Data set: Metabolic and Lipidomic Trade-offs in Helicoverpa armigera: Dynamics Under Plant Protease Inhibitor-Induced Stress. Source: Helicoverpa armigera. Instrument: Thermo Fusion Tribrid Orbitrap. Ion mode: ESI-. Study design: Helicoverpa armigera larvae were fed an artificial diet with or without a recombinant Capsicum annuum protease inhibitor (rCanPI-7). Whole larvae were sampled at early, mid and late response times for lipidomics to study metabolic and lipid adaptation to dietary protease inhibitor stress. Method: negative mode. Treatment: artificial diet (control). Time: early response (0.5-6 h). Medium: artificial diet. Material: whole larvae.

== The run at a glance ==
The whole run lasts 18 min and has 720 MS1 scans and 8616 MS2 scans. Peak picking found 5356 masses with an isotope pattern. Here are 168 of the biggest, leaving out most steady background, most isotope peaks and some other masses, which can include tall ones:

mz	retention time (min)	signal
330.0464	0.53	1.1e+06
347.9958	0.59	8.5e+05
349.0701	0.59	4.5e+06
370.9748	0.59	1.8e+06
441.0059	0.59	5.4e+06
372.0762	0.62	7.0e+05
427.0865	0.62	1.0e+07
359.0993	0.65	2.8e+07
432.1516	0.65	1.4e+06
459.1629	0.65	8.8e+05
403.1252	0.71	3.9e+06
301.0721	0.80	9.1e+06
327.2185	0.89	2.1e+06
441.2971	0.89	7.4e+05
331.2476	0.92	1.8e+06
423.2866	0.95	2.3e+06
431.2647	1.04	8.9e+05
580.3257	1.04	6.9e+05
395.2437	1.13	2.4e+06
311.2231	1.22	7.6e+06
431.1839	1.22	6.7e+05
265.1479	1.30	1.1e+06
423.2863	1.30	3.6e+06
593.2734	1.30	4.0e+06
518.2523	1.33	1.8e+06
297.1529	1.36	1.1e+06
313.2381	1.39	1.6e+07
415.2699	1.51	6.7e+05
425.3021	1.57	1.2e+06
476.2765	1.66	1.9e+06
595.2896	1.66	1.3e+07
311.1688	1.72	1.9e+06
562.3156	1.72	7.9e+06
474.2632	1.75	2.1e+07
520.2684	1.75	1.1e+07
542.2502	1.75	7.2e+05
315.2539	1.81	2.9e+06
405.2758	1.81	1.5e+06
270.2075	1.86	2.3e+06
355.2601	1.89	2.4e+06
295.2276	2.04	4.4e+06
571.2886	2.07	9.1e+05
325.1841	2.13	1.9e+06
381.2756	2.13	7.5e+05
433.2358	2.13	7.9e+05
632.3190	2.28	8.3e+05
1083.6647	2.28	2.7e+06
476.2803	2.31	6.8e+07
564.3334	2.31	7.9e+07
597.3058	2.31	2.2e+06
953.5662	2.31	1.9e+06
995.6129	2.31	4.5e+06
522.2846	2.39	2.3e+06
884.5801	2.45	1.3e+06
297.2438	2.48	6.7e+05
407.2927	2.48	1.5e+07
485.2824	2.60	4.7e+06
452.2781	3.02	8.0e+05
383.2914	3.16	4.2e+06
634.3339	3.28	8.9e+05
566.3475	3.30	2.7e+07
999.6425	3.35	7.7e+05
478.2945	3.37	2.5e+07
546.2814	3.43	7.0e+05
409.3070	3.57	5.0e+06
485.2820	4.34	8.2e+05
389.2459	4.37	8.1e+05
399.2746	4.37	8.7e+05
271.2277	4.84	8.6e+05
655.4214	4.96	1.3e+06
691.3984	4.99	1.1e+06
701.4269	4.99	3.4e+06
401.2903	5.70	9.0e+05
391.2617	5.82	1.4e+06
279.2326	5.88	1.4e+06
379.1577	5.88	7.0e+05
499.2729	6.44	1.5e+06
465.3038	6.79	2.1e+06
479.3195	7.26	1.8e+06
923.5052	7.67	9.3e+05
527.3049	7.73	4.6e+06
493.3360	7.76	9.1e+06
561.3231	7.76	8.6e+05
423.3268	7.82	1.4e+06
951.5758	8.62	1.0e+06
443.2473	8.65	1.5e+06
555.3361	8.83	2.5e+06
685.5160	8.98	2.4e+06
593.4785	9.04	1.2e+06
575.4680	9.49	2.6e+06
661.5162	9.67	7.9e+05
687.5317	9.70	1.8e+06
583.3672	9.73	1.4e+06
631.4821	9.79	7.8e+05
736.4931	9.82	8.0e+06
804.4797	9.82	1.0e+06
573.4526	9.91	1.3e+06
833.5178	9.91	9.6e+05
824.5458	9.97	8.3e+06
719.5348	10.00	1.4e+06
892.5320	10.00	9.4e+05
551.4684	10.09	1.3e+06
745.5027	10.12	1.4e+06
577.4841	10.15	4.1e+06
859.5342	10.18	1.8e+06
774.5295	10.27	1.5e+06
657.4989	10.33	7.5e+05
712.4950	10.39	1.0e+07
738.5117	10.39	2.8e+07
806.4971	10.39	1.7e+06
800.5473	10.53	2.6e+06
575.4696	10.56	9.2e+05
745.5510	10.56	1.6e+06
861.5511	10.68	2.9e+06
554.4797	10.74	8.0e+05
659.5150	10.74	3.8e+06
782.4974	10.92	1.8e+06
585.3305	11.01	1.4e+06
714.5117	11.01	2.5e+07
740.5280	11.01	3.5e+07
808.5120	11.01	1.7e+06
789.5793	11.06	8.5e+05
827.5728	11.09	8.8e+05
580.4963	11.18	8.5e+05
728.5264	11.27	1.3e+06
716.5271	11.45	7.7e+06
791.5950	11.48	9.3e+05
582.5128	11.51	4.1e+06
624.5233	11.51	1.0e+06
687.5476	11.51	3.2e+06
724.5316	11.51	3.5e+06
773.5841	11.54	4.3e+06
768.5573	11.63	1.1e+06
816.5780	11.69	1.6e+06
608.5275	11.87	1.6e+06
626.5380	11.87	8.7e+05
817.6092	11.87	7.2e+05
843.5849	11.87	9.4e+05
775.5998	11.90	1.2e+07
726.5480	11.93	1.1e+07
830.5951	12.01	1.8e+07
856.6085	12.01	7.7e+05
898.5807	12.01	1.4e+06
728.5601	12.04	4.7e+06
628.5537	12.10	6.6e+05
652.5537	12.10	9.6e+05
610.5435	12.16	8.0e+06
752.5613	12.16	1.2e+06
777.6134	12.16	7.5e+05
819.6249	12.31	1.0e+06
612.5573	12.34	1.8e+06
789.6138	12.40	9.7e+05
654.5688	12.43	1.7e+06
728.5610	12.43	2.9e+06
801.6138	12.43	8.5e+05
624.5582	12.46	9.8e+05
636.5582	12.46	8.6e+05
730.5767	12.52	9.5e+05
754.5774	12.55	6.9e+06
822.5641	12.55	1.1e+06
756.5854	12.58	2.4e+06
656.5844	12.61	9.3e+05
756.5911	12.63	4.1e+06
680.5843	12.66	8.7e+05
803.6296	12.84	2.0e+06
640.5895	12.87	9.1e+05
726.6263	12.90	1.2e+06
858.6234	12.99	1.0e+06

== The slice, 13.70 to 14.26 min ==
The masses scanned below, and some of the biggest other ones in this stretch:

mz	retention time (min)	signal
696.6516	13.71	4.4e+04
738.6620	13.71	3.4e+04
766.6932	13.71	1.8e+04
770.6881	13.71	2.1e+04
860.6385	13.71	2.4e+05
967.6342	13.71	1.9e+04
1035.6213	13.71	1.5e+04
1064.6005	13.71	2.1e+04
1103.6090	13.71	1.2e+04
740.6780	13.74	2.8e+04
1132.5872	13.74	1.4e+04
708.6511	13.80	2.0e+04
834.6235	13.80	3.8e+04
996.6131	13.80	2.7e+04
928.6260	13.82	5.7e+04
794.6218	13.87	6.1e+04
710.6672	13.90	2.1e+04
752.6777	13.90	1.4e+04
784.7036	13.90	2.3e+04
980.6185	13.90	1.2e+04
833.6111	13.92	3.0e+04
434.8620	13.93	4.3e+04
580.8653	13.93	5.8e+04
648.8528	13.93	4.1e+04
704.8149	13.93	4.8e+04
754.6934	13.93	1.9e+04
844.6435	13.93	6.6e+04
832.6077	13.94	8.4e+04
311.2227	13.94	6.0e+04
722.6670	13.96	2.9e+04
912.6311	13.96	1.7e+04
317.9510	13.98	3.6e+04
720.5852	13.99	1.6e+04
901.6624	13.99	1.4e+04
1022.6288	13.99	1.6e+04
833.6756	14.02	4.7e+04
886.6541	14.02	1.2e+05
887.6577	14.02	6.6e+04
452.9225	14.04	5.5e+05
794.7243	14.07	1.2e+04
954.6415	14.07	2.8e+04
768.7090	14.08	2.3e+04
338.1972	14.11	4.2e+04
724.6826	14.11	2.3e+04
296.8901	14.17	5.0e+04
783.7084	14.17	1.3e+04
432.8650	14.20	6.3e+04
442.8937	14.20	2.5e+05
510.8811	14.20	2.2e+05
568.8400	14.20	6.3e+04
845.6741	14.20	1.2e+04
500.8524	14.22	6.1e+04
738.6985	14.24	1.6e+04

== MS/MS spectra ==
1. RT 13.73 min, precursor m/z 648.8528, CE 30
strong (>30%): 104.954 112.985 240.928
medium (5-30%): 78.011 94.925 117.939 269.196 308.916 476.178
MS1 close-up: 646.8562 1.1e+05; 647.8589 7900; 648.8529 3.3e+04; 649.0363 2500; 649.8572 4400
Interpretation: Reads as inorganic or metal-containing ion.

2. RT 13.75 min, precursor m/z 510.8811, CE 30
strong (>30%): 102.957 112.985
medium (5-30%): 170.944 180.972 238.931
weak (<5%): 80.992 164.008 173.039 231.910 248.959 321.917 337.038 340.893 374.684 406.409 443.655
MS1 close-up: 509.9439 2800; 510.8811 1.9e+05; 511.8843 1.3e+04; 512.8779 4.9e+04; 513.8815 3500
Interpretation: Reads as inorganic or metal-containing ion.

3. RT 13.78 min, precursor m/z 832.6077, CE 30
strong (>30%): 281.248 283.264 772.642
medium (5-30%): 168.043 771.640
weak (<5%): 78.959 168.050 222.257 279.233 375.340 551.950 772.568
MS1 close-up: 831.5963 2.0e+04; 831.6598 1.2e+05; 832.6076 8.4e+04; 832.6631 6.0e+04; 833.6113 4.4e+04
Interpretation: Lipid PC 36:1 (C44H86NO8P, [M+HCOO]-); chains and positions are not fixed.
Fragment ions:
m/z 168.043 C4H11NO4P-
m/z 279.233 C18H31O2-
m/z 281.248 C18H33O2-
m/z 283.264 C18H35O2-

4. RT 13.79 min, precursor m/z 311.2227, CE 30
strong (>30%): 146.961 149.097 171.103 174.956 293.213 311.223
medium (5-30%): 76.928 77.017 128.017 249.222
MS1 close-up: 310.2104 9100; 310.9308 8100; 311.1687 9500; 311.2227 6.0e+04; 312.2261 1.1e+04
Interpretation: Ion formula probably C18H31O4-.

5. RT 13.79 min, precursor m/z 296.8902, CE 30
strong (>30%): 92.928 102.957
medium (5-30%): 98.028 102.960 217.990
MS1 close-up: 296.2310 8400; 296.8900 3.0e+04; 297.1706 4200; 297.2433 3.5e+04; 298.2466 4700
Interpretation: Reads as inorganic or metal-containing ion. This scan alone may not settle the call. The spectrum may be mixed.

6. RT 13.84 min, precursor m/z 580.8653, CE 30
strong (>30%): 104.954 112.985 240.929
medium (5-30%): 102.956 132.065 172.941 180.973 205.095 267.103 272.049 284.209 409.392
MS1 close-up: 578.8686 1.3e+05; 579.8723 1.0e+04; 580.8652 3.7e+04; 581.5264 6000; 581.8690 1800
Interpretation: Reads as inorganic or metal-containing ion.

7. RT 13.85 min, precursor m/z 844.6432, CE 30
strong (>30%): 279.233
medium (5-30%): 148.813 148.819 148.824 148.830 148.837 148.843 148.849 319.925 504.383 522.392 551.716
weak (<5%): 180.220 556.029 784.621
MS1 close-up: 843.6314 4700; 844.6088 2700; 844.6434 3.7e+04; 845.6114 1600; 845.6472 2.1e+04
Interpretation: A weak lead: PC O-38:2, C46H90NO7P, [M+HCOO]-. This scan alone may not settle the call.
Fragment ions:
m/z 279.233 C18H31O2-
m/z 504.383 C27H55NO5P-
m/z 522.392 C27H57NO6P-
m/z 784.621 C45H87NO7P-

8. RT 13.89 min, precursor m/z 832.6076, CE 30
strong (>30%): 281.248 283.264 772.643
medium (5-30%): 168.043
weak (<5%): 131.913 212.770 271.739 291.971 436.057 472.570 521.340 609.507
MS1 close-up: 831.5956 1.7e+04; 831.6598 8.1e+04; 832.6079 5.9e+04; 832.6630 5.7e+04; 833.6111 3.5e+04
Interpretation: Lipid PC 36:1 (C44H86NO8P, [M+HCOO]-); chains and positions are not fixed.
Fragment ions:
m/z 168.043 C4H11NO4P-
m/z 281.248 C18H33O2-
m/z 283.264 C18H35O2-

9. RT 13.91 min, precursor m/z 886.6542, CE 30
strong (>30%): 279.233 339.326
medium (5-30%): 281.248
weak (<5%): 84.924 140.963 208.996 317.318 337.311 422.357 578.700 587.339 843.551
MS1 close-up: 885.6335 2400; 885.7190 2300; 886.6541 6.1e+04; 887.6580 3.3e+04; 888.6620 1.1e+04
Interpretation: C49H93NO10P-; most likely C48H92NO8P as [M+HCOO]-. No structure assigned.
Fragment ions:
m/z 279.233 C18H31O2-
m/z 281.248 C18H33O2-
m/z 339.326 C22H43O2-
m/z 587.339 C30H52O9P-

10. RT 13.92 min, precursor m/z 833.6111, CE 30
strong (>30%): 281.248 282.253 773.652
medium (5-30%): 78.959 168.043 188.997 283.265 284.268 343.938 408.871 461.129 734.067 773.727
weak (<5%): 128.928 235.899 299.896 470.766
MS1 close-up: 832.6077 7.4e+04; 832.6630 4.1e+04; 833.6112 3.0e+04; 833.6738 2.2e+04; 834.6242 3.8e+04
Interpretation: Ion formula probably C45H87NO10P-. What was isolated is the M+1 isotope of that ion.

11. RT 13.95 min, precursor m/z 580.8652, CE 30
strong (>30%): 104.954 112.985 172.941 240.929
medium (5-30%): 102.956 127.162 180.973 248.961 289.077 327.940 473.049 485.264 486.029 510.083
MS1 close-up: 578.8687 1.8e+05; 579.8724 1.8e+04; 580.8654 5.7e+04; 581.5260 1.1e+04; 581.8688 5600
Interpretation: Reads as inorganic or metal-containing ion.

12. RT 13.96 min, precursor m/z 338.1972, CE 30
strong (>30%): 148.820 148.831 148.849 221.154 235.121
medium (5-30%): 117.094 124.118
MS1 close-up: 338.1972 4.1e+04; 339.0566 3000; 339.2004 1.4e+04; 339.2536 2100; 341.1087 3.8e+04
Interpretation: Ion formula probably C18H28NO5-. This scan alone may not settle the call. Much of the strong signal is not assigned to this ion.

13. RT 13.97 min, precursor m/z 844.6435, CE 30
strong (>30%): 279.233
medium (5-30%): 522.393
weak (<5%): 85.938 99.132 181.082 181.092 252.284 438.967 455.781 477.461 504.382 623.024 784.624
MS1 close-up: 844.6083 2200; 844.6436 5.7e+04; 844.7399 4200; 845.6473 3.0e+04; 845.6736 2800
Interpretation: A weak lead: PC O-38:2, C46H90NO7P, [M+HCOO]-.
Fragment ions:
m/z 279.233 C18H31O2-
m/z 504.382 C27H55NO5P-
m/z 522.393 C27H57NO6P-
m/z 784.624 C45H87NO7P-

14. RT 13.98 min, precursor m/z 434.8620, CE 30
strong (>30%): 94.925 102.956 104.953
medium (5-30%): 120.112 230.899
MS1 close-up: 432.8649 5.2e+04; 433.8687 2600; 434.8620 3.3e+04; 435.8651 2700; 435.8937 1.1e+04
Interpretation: Reads as inorganic or metal-containing ion.

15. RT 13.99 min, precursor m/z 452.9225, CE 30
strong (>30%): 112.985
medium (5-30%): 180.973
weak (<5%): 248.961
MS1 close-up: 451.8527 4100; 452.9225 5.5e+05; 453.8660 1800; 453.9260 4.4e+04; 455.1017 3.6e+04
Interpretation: Probably not a sample metabolite as such: salt cluster ion, C7H7O14Na6-.

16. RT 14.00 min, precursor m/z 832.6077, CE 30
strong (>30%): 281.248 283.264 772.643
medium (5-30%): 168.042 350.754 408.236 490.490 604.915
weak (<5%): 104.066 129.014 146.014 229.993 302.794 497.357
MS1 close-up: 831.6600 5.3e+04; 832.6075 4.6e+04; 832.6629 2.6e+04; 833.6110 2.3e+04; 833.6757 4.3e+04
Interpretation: Lipid PC 36:1 (C44H86NO8P, [M+HCOO]-); chains and positions are not fixed.
Fragment ions:
m/z 168.042 C4H11NO4P-
m/z 281.248 C18H33O2-
m/z 283.264 C18H35O2-

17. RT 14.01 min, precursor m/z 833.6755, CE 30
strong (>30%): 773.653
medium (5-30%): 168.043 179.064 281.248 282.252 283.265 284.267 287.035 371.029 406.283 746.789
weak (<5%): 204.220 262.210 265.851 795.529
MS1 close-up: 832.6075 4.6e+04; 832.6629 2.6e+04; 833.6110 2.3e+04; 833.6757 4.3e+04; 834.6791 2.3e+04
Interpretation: Lipid: SM 40:0;O2 (C45H93N2O6P, [M+HCOO]-).
Fragment ions:
m/z 168.043 C4H11NO4P-
m/z 281.248 C18H33O2-
m/z 283.265 C18H35O2-
m/z 773.653 C44H90N2O6P-

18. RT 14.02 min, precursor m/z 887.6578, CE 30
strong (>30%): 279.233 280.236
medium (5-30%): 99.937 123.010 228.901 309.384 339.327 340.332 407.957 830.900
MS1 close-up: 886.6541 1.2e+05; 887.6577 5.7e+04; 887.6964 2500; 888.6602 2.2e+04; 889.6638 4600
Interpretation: Probably PC 40:2, C48H92NO8P, as [M+HCOO]-. What was isolated is the M+1 isotope of that ion.

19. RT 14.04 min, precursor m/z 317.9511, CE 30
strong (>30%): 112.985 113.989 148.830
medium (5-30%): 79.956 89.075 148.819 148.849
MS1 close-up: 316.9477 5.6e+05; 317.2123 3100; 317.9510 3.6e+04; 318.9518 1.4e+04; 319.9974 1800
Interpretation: Reads as inorganic or metal-containing ion.

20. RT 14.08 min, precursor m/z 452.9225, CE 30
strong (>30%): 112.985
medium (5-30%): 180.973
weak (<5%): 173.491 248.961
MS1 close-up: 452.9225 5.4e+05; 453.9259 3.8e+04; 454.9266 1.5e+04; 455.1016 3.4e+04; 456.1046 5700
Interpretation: Probably not a sample metabolite as such: salt cluster ion, C7H7O14Na6-.

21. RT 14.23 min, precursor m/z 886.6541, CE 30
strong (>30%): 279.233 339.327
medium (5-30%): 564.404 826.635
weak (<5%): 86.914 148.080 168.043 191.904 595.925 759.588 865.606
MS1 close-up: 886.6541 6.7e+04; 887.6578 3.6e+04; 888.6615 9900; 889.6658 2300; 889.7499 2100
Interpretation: [M+HCOO]- of PC 18:2_22:0, C48H92NO8P (rule-based lipid annotation).
Fragment ions:
m/z 168.043 C4H11NO4P-
m/z 279.233 C18H31O2-
m/z 339.327 C22H43O2-
m/z 564.404 C29H59NO7P-
m/z 759.588 C43H84O8P-
m/z 826.635 C47H89NO8P-

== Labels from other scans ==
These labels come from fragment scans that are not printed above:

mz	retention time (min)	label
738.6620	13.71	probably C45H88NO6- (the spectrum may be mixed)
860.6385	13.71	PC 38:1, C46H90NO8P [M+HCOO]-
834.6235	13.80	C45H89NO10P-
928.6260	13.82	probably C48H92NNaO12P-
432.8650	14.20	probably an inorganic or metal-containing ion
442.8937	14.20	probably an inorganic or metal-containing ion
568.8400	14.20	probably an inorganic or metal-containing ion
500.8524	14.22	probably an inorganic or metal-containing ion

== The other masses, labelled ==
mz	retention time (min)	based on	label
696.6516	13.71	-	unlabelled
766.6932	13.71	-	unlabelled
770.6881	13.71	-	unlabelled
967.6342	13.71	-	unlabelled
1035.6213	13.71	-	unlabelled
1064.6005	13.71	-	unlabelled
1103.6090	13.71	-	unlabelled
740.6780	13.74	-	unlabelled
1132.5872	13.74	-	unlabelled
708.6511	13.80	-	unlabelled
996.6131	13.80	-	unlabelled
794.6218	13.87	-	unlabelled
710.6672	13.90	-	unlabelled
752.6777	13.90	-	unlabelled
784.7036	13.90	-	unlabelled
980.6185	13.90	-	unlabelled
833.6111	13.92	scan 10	perhaps an isotope peak of C45H87NO10P-
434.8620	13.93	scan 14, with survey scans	probably an isotope peak of 432.8650
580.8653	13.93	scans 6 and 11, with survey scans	probably an isotope peak of 578.8687
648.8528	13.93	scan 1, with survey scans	probably an isotope peak of 646.8563
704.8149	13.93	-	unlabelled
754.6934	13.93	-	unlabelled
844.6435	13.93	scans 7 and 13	tentatively PC O-38:2, C46H90NO7P [M+HCOO]-
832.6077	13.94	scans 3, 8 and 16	PC 36:1, C44H86NO8P [M+HCOO]-
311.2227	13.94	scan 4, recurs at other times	tentatively C18H31O4- (perhaps background, or a peak's tail)
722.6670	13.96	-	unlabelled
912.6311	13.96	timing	probably [M+HCOO+HCOONa]- of the molecule that gives 844.6435 (tentatively PC O-38:2)
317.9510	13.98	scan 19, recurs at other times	probably an inorganic or metal-containing ion (perhaps background, or a peak's tail)
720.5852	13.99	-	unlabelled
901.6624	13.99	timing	probably [M+HCOO+HCOONa]- of the molecule that gives 833.6756 (SM 40:0;O2)
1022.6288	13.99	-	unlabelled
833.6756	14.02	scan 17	SM 40:0;O2, C45H93N2O6P [M+HCOO]-
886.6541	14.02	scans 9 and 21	PC 18:2_22:0, C48H92NO8P [M+HCOO]-
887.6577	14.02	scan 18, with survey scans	probably an isotope peak of 886.6541
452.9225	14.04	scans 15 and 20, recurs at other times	probably a salt cluster ion (perhaps background, or a peak's tail)
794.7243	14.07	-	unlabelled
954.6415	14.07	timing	probably [M+HCOO+HCOONa]- of the molecule that gives 886.6541 (PC 18:2_22:0)
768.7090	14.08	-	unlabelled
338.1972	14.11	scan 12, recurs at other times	tentatively C18H28NO5- (the spectrum may be mixed) (perhaps background, or a peak's tail)
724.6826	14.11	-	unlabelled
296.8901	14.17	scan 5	probably an inorganic or metal-containing ion
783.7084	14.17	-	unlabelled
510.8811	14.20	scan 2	probably an inorganic or metal-containing ion
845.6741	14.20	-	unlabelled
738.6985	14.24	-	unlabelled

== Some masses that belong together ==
- At 13.93 min, 2 masses probably come from one molecule, tentatively PC O-38:2 (C46H90NO7P): 844.6435 [M+HCOO]- and 912.6311 [M+HCOO+HCOONa]-.
- At 14.02 min, 2 masses probably come from one molecule, PC 18:2_22:0 (C48H92NO8P): 886.6541 [M+HCOO]- and 954.6415 [M+HCOO+HCOONa]-.
- At 14.02 min, 2 masses probably come from one molecule, SM 40:0;O2 (C45H93N2O6P): 833.6756 [M+HCOO]- and 901.6624 [M+HCOO+HCOONa]-.